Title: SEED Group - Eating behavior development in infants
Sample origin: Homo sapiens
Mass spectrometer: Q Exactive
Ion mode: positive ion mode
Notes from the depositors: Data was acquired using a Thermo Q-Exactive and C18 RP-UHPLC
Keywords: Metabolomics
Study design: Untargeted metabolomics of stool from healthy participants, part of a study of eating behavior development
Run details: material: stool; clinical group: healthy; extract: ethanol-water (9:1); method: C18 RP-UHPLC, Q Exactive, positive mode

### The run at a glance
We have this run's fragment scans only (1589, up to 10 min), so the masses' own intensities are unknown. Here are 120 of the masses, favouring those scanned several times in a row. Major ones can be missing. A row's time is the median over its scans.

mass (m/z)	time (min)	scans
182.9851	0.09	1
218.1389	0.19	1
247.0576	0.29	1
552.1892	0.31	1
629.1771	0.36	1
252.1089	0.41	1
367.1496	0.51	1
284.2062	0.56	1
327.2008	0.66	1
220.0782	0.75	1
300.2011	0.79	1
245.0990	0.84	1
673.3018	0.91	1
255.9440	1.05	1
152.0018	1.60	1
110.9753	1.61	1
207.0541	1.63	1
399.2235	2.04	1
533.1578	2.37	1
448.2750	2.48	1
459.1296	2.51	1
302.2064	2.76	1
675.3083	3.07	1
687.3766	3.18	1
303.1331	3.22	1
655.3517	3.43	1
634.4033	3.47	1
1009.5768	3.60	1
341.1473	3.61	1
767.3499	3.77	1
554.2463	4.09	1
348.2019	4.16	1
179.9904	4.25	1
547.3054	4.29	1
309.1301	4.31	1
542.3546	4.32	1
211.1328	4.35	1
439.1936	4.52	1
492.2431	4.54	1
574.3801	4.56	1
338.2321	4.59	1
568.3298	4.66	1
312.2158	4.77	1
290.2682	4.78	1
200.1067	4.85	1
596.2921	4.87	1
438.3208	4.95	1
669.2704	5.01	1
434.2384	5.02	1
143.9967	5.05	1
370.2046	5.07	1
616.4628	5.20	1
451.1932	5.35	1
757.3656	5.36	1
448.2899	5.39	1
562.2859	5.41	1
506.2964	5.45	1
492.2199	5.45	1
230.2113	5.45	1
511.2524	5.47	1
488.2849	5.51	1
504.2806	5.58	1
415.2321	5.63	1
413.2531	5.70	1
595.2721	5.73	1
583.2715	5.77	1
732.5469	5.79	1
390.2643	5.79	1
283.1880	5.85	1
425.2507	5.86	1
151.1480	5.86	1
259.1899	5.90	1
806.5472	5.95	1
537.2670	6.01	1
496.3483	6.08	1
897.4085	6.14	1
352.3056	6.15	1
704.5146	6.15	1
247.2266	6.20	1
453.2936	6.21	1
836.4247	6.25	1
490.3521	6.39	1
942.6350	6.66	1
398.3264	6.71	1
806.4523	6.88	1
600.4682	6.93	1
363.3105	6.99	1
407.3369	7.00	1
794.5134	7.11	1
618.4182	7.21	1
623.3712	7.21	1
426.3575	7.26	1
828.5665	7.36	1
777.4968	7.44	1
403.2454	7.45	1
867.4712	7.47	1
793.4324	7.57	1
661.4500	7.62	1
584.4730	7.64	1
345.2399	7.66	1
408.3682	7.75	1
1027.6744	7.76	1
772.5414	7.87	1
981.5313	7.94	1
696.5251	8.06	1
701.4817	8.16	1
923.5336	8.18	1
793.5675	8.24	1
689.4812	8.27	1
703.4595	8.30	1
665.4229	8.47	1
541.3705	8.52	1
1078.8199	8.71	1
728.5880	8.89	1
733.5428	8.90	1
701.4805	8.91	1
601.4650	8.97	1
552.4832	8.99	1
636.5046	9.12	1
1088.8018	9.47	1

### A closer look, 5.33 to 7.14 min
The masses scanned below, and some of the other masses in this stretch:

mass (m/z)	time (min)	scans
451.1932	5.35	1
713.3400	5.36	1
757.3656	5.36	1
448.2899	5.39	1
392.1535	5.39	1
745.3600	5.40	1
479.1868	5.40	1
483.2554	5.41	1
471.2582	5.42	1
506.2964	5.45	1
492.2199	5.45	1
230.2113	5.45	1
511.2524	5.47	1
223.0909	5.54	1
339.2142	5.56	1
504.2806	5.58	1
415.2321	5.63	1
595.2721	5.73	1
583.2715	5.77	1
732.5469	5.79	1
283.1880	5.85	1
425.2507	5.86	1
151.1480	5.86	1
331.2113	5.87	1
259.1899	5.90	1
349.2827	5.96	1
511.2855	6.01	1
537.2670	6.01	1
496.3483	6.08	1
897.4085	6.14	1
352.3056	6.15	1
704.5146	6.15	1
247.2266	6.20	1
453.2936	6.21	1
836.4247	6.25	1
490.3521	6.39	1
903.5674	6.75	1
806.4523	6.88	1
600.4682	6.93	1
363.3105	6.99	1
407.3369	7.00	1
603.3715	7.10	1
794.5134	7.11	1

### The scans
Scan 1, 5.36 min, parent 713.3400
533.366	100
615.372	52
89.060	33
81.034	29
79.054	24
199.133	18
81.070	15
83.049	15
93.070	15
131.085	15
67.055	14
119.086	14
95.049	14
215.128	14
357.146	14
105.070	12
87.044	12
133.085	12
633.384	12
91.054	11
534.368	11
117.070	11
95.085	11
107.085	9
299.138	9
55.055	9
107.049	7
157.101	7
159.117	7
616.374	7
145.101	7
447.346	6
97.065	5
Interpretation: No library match. No formula scored well. Mass differences fit SO3 to 633.384. Small ions: 159.117 C12H15+, 157.101 C12H13+, 145.101 C11H13+, 131.085 C10H11+, 119.086 C9H11+, 117.070 C9H9+, 107.085 C8H11+, 107.049 C7H7O+, 105.070 C8H9+, 95.085 C7H11+, 95.049 C6H7O+, 93.070 C7H9+, 91.054 C7H7+, 89.060 C4H9O2+, 87.044 C4H7O2+, 83.049 C5H7O+, 81.070 C6H9+, 81.034 C5H5O+, 79.054 C6H7+, 67.055 C5H7+, 55.055 C4H7+.

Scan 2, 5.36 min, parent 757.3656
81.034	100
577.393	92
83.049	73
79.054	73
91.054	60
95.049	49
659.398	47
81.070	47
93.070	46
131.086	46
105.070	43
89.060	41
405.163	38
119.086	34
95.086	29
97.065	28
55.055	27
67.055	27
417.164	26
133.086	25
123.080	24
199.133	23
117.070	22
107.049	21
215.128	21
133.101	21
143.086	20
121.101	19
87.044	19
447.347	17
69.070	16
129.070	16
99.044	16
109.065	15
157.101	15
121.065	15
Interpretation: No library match. No formula scored well. Small ions: 157.101 C12H13+, 143.086 C11H11+, 131.086 C10H11+, 129.070 C10H9+, 121.065 C8H9O+, 119.086 C9H11+, 117.070 C9H9+, 109.065 C7H9O+, 107.049 C7H7O+, 105.070 C8H9+, 99.044 C5H7O2+, 97.065 C6H9O+, 95.086 C7H11+, 95.049 C6H7O+, 93.070 C7H9+, 91.054 C7H7+, 89.060 C4H9O2+, 87.044 C4H7O2+, 83.049 C5H7O+, 81.070 C6H9+, 81.034 C5H5O+, 79.054 C6H7+, 69.070 C5H9+, 67.055 C5H7+, 55.055 C4H7+.

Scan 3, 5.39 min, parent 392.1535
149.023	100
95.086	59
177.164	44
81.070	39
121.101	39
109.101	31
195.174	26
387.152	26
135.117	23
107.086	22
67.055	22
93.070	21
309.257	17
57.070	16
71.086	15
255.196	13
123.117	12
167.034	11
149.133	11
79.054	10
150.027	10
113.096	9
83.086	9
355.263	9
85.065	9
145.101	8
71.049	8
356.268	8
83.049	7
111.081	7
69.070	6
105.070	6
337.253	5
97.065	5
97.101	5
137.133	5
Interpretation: Best ion formula, uncertain: C16H26NO10+. The call may need more than this one scan. (p = 0.55).
Fragment ions: 57.070: C4H9+; 67.055: C5H7+; 69.070: C5H9+; 71.049: C4H7O+; 71.086: C5H11+; 79.054: C6H7+; 81.070: C6H9+; 83.049: C5H7O+; 83.086: C6H11+; 85.065: C5H9O+; 93.070: C7H9+; 95.086: C7H11+; 97.065: C6H9O+; 97.101: C7H13+; 105.070: C8H9+; 107.086: C8H11+; 109.101: C8H13+; 111.081: C7H11O+; 113.096: C7H13O+; 123.117: C9H15+; 135.117: C10H15+; 137.133: C10H17+; 145.101: C11H13+; 149.023: C8H5O3+; 149.133: C11H17+; 167.034: C8H7O4+; 177.164: C13H21+; 195.174: C13H23O+

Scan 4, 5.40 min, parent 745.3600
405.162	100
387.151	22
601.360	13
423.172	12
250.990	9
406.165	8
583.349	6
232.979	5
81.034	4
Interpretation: Best ion formula, uncertain: C36H57O16+. This scan alone may not settle the call. (p = 0.67).
Fragment ions: 81.034: C5H5O+; 387.151: C14H27O12+; 423.172: C14H31O14+; 583.349: C31H51O10+; 601.360: C31H53O11+

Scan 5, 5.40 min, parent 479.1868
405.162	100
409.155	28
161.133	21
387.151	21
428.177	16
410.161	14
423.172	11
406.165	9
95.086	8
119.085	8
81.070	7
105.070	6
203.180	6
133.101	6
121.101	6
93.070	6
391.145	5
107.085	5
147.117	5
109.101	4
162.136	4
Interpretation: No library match. No formula scored well. Small ions: 161.133 C12H17+, 119.085 C9H11+, 105.070 C8H9+, 95.086 C7H11+, 93.070 C7H9+, 81.070 C6H9+.

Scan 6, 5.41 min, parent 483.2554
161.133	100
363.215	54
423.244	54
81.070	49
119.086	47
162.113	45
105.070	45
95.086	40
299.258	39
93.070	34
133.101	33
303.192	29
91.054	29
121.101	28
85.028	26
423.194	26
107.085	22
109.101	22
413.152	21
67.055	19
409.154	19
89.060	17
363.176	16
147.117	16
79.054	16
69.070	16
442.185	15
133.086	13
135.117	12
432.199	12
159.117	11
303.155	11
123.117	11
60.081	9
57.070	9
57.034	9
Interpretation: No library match. No formula scored well. Mass differences fit C6H12O6 to 303.192. Small ions: 162.113 C7H16NO3+, 161.133 C12H17+, 159.117 C12H15+, 147.117 C11H15+, 135.117 C10H15+, 123.117 C9H15+, 119.086 C9H11+, 109.101 C8H13+, 107.085 C8H11+, 105.070 C8H9+, 95.086 C7H11+, 93.070 C7H9+, 91.054 C7H7+, 89.060 C4H9O2+, 85.028 C4H5O2+, 81.070 C6H9+, 79.054 C6H7+, 69.070 C5H9+, 67.055 C5H7+, 60.081 C3H10N+, 57.070 C4H9+, 57.034 C3H5O+.

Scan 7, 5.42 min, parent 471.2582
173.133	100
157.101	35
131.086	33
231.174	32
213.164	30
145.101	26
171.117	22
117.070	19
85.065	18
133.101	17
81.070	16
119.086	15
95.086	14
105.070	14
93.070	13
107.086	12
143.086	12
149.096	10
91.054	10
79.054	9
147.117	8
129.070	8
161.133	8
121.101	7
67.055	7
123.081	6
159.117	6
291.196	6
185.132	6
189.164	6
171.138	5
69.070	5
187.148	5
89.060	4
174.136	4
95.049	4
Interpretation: Best ion formula, uncertain: C24H39O9+. (p = 0.62).
Fragment ions: 67.055: C5H7+; 69.070: C5H9+; 79.054: C6H7+; 81.070: C6H9+; 85.065: C5H9O+; 89.060: C4H9O2+; 91.054: C7H7+; 93.070: C7H9+; 95.049: C6H7O+; 95.086: C7H11+; 105.070: C8H9+; 107.086: C8H11+; 117.070: C9H9+; 119.086: C9H11+; 123.081: C8H11O+; 129.070: C10H9+; 131.086: C10H11+; 143.086: C11H11+; 145.101: C11H13+; 147.117: C11H15+; 149.096: C10H13O+; 157.101: C12H13+; 159.117: C12H15+; 161.133: C12H17+; 171.117: C13H15+; 171.138: C10H19O2+; 173.133: C13H17+; 185.132: C14H17+; 187.148: C14H19+; 189.164: C14H21+; 213.164: C16H21+; 231.174: C16H23O+; 291.196: C18H27O3+

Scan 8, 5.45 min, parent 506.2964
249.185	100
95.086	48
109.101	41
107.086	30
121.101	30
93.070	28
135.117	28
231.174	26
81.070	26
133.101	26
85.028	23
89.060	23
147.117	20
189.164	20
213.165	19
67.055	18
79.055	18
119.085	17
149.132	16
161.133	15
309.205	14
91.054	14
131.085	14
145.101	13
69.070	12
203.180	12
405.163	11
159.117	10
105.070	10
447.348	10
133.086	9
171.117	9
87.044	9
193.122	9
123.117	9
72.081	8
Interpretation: Ion C24H44NO10+, likely [M+NH4]+ of C24H40O10; structure open. (p = 0.99).
Fragment ions: 67.055: C5H7+; 69.070: C5H9+; 79.055: C6H7+; 81.070: C6H9+; 85.028: C4H5O2+; 87.044: C4H7O2+; 89.060: C4H9O2+; 91.054: C7H7+; 93.070: C7H9+; 95.086: C7H11+; 105.070: C8H9+; 107.086: C8H11+; 109.101: C8H13+; 119.085: C9H11+; 123.117: C9H15+; 131.085: C10H11+; 135.117: C10H15+; 145.101: C11H13+; 147.117: C11H15+; 149.132: C11H17+; 159.117: C12H15+; 161.133: C12H17+; 171.117: C13H15+; 189.164: C14H21+; 193.122: C12H17O2+; 203.180: C15H23+; 213.165: C16H21+; 231.174: C16H23O+; 249.185: C16H25O2+; 309.205: C18H29O4+

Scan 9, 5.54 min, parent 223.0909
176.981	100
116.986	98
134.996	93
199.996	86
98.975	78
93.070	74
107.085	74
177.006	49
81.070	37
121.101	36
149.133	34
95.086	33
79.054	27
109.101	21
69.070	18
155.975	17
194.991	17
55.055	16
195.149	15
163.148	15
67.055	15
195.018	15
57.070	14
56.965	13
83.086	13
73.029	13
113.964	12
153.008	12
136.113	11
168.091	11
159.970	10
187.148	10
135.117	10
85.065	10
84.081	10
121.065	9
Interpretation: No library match. No formula scored well. Small ions: 136.113 C9H14N+, 135.117 C10H15+, 121.065 C8H9O+, 109.101 C8H13+, 107.085 C8H11+, 95.086 C7H11+, 93.070 C7H9+, 85.065 C5H9O+, 84.081 C5H10N+, 83.086 C6H11+, 81.070 C6H9+, 79.054 C6H7+, 73.029 C3H5O2+, 69.070 C5H9+, 67.055 C5H7+, 57.070 C4H9+, 55.055 C4H7+.

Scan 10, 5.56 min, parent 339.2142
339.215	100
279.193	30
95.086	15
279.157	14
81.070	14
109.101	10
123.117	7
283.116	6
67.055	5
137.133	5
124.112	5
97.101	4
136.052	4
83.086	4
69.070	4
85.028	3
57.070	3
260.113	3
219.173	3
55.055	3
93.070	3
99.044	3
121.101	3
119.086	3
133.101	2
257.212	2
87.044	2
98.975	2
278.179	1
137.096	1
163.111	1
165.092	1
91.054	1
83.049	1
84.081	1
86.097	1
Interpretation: Ion C17H32NaO5+, likely [M+Na]+ of C17H32O5; structure open. (p = 0.95).
Fragment ions: 55.055: C4H7+; 57.070: C4H9+; 67.055: C5H7+; 69.070: C5H9+; 81.070: C6H9+; 83.049: C5H7O+; 83.086: C6H11+; 85.028: C4H5O2+; 87.044: C4H7O2+; 91.054: C7H7+; 93.070: C7H9+; 95.086: C7H11+; 97.101: C7H13+; 99.044: C5H7O2+; 109.101: C8H13+; 119.086: C9H11+; 123.117: C9H15+; 136.052: C8H8O2+•; 137.096: C9H13O+; 137.133: C10H17+; 163.111: C11H15O+; 165.092: C10H13O2+; 257.212: C15H29O3+ (loss of C2H3NaO2); 279.157: C14H24NaO4+ (loss of C3H8O); 279.193: C15H28NaO3+ (loss of C2H4O2); 339.215: precursor

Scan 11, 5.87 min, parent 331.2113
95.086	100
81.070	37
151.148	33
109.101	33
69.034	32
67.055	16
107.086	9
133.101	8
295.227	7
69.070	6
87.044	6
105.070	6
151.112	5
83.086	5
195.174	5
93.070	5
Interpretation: Ion C17H31O6+, likely [M+H]+ of C17H30O6; structure open. (p = 0.97).
Fragment ions: 67.055: C5H7+; 69.034: C4H5O+; 69.070: C5H9+; 81.070: C6H9+; 83.086: C6H11+; 87.044: C4H7O2+; 93.070: C7H9+; 95.086: C7H11+; 105.070: C8H9+; 107.086: C8H11+; 109.101: C8H13+; 151.112: C10H15O+; 151.148: C11H19+; 195.174: C13H23O+

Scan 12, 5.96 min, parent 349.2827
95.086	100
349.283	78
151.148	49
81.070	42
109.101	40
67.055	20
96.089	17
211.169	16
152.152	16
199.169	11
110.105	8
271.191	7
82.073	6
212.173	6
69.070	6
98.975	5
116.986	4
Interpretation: Ion C19H38N2NaO2+, likely [M+Na]+ of C19H38N2O2; structure open. (p = 0.92). Likely class: Carboximidic acids and derivatives. Another ion of the same compound would help confirm this.
Fragment ions: 67.055: C5H7+; 69.070: C5H9+; 81.070: C6H9+; 95.086: C7H11+; 109.101: C8H13+; 151.148: C11H19+; 199.169: C12H23O2+; 211.169: C13H23O2+; 349.283: precursor

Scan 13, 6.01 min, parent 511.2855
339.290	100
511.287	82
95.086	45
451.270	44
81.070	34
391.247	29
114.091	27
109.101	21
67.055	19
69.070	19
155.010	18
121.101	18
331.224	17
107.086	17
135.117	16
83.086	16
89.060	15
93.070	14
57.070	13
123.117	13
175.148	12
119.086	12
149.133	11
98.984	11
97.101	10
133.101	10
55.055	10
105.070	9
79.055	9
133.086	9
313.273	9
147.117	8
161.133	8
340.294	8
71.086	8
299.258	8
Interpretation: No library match. No formula scored well. Mass differences fit C6H12O6 to 331.224. Small ions: 161.133 C12H17+, 149.133 C11H17+, 147.117 C11H15+, 135.117 C10H15+, 123.117 C9H15+, 119.086 C9H11+, 114.091 C6H12NO+, 109.101 C8H13+, 107.086 C8H11+, 105.070 C8H9+, 97.101 C7H13+, 95.086 C7H11+, 93.070 C7H9+, 89.060 C4H9O2+, 83.086 C6H11+, 81.070 C6H9+, 79.055 C6H7+, 71.086 C5H11+, 69.070 C5H9+, 67.055 C5H7+, 57.070 C4H9+, 55.055 C4H7+.

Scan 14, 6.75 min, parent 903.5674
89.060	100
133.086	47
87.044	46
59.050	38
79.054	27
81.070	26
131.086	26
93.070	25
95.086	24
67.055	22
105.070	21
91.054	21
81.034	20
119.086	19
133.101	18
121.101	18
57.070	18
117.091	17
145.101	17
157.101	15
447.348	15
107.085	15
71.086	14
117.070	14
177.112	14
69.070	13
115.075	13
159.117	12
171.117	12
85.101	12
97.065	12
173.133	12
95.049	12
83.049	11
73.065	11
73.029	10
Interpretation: [M+Na]+ of C45H84O16; a weak lead is CCCCCCCCCc1ccc(OCCOCCOCCOCCOCCOCCOCCOCCOCCOCCOCCOCCOCCOCCOCCO)cc1 or something close to it. Another ion of the same compound would help confirm this. (p = 0.51).
Fragment ions: 57.070: C4H9+; 59.050: C3H7O+; 67.055: C5H7+; 69.070: C5H9+; 71.086: C5H11+; 73.029: C3H5O2+; 73.065: C4H9O+; 79.054: C6H7+; 81.034: C5H5O+; 81.070: C6H9+; 83.049: C5H7O+; 85.101: C6H13+; 87.044: C4H7O2+; 89.060: C4H9O2+; 91.054: C7H7+; 93.070: C7H9+; 95.049: C6H7O+; 95.086: C7H11+; 97.065: C6H9O+; 105.070: C8H9+; 107.085: C8H11+; 115.075: C6H11O2+; 117.070: C9H9+; 117.091: C6H13O2+; 119.086: C9H11+; 131.086: C10H11+; 145.101: C11H13+; 157.101: C12H13+; 159.117: C12H15+; 171.117: C13H15+; 173.133: C13H17+; 177.112: C8H17O4+; 447.348: C28H47O4+

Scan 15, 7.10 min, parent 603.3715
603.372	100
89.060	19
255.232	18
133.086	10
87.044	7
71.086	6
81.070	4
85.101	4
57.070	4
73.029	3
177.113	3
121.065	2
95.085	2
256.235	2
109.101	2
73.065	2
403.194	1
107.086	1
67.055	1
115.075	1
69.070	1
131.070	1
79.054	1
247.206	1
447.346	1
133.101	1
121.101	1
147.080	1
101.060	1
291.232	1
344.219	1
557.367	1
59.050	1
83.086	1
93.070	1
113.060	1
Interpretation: Ion C29H56NaO11+, likely [M+Na]+ of C29H56O11; structure open. Another ion of the same compound would help confirm this. (p = 0.91).
Fragment ions: 57.070: C4H9+; 59.050: C3H7O+; 67.055: C5H7+; 69.070: C5H9+; 71.086: C5H11+; 73.029: C3H5O2+; 73.065: C4H9O+; 79.054: C6H7+; 81.070: C6H9+; 83.086: C6H11+; 85.101: C6H13+; 87.044: C4H7O2+; 89.060: C4H9O2+; 93.070: C7H9+; 95.085: C7H11+; 101.060: C5H9O2+; 107.086: C8H11+; 109.101: C8H13+; 113.060: C6H9O2+; 115.075: C6H11O2+; 121.065: C8H9O+; 131.070: C6H11O3+; 147.080: C10H11O+; 177.113: C8H17O4+; 247.206: C17H27O+; 255.232: C16H31O2+; 291.232: C19H31O2+; 403.194: C17H32NaO9+; 557.367: C28H54NaO9+ (loss of CH2O2); 603.372: precursor

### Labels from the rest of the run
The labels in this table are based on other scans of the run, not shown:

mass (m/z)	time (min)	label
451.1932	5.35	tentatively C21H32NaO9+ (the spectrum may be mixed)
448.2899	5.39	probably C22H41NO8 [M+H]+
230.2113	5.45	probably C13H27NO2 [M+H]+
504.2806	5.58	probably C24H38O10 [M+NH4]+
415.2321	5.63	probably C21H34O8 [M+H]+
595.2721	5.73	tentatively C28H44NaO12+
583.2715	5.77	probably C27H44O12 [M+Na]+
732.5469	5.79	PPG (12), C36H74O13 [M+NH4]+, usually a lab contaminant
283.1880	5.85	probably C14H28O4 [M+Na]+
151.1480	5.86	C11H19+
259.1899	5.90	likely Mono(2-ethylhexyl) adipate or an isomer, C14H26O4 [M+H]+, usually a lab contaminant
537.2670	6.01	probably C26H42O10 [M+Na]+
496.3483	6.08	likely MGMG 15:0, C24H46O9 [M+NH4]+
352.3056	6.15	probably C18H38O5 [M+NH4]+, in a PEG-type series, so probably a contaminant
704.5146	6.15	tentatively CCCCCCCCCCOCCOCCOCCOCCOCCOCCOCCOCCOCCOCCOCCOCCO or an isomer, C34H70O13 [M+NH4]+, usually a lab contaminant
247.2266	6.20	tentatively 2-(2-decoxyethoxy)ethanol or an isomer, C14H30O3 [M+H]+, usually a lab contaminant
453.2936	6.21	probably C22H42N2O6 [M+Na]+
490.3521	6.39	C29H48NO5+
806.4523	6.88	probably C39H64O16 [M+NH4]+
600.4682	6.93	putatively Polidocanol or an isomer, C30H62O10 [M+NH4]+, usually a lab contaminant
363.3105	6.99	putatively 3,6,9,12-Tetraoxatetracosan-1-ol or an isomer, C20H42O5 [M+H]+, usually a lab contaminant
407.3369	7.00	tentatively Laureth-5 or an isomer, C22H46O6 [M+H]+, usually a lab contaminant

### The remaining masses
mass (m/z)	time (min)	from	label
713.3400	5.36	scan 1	unknown
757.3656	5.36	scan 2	unknown
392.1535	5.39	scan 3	tentatively C16H26NO10+
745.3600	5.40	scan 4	tentatively C36H57O16+
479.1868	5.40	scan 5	unknown
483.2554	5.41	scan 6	unknown
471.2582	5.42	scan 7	tentatively C24H39O9+
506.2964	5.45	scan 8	probably C24H40O10 [M+NH4]+
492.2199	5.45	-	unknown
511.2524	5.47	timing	probably [M+Na]+ of the molecule that gives 506.2964 (C24H40O10)
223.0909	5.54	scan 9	unknown
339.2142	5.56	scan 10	probably C17H32O5 [M+Na]+
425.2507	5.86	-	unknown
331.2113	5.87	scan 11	probably C17H30O6 [M+H]+
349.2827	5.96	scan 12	probably C19H38N2O2 [M+Na]+
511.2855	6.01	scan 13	unknown
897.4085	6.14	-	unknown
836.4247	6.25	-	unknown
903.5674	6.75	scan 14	tentatively CCCCCCCCCc1ccc(OCCOCCOCCOCCOCCOCCOCCOCCOCCOCCOCCOCCOCCOCCOCCO)cc1 or an isomer, C45H84O16 [M+Na]+, usually a lab contaminant
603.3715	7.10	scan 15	probably C29H56O11 [M+Na]+
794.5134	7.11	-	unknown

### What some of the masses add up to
- At 5.45 min, 2 masses probably come from one molecule, C24H40O10: 506.2964 [M+NH4]+ and 511.2524 [M+Na]+.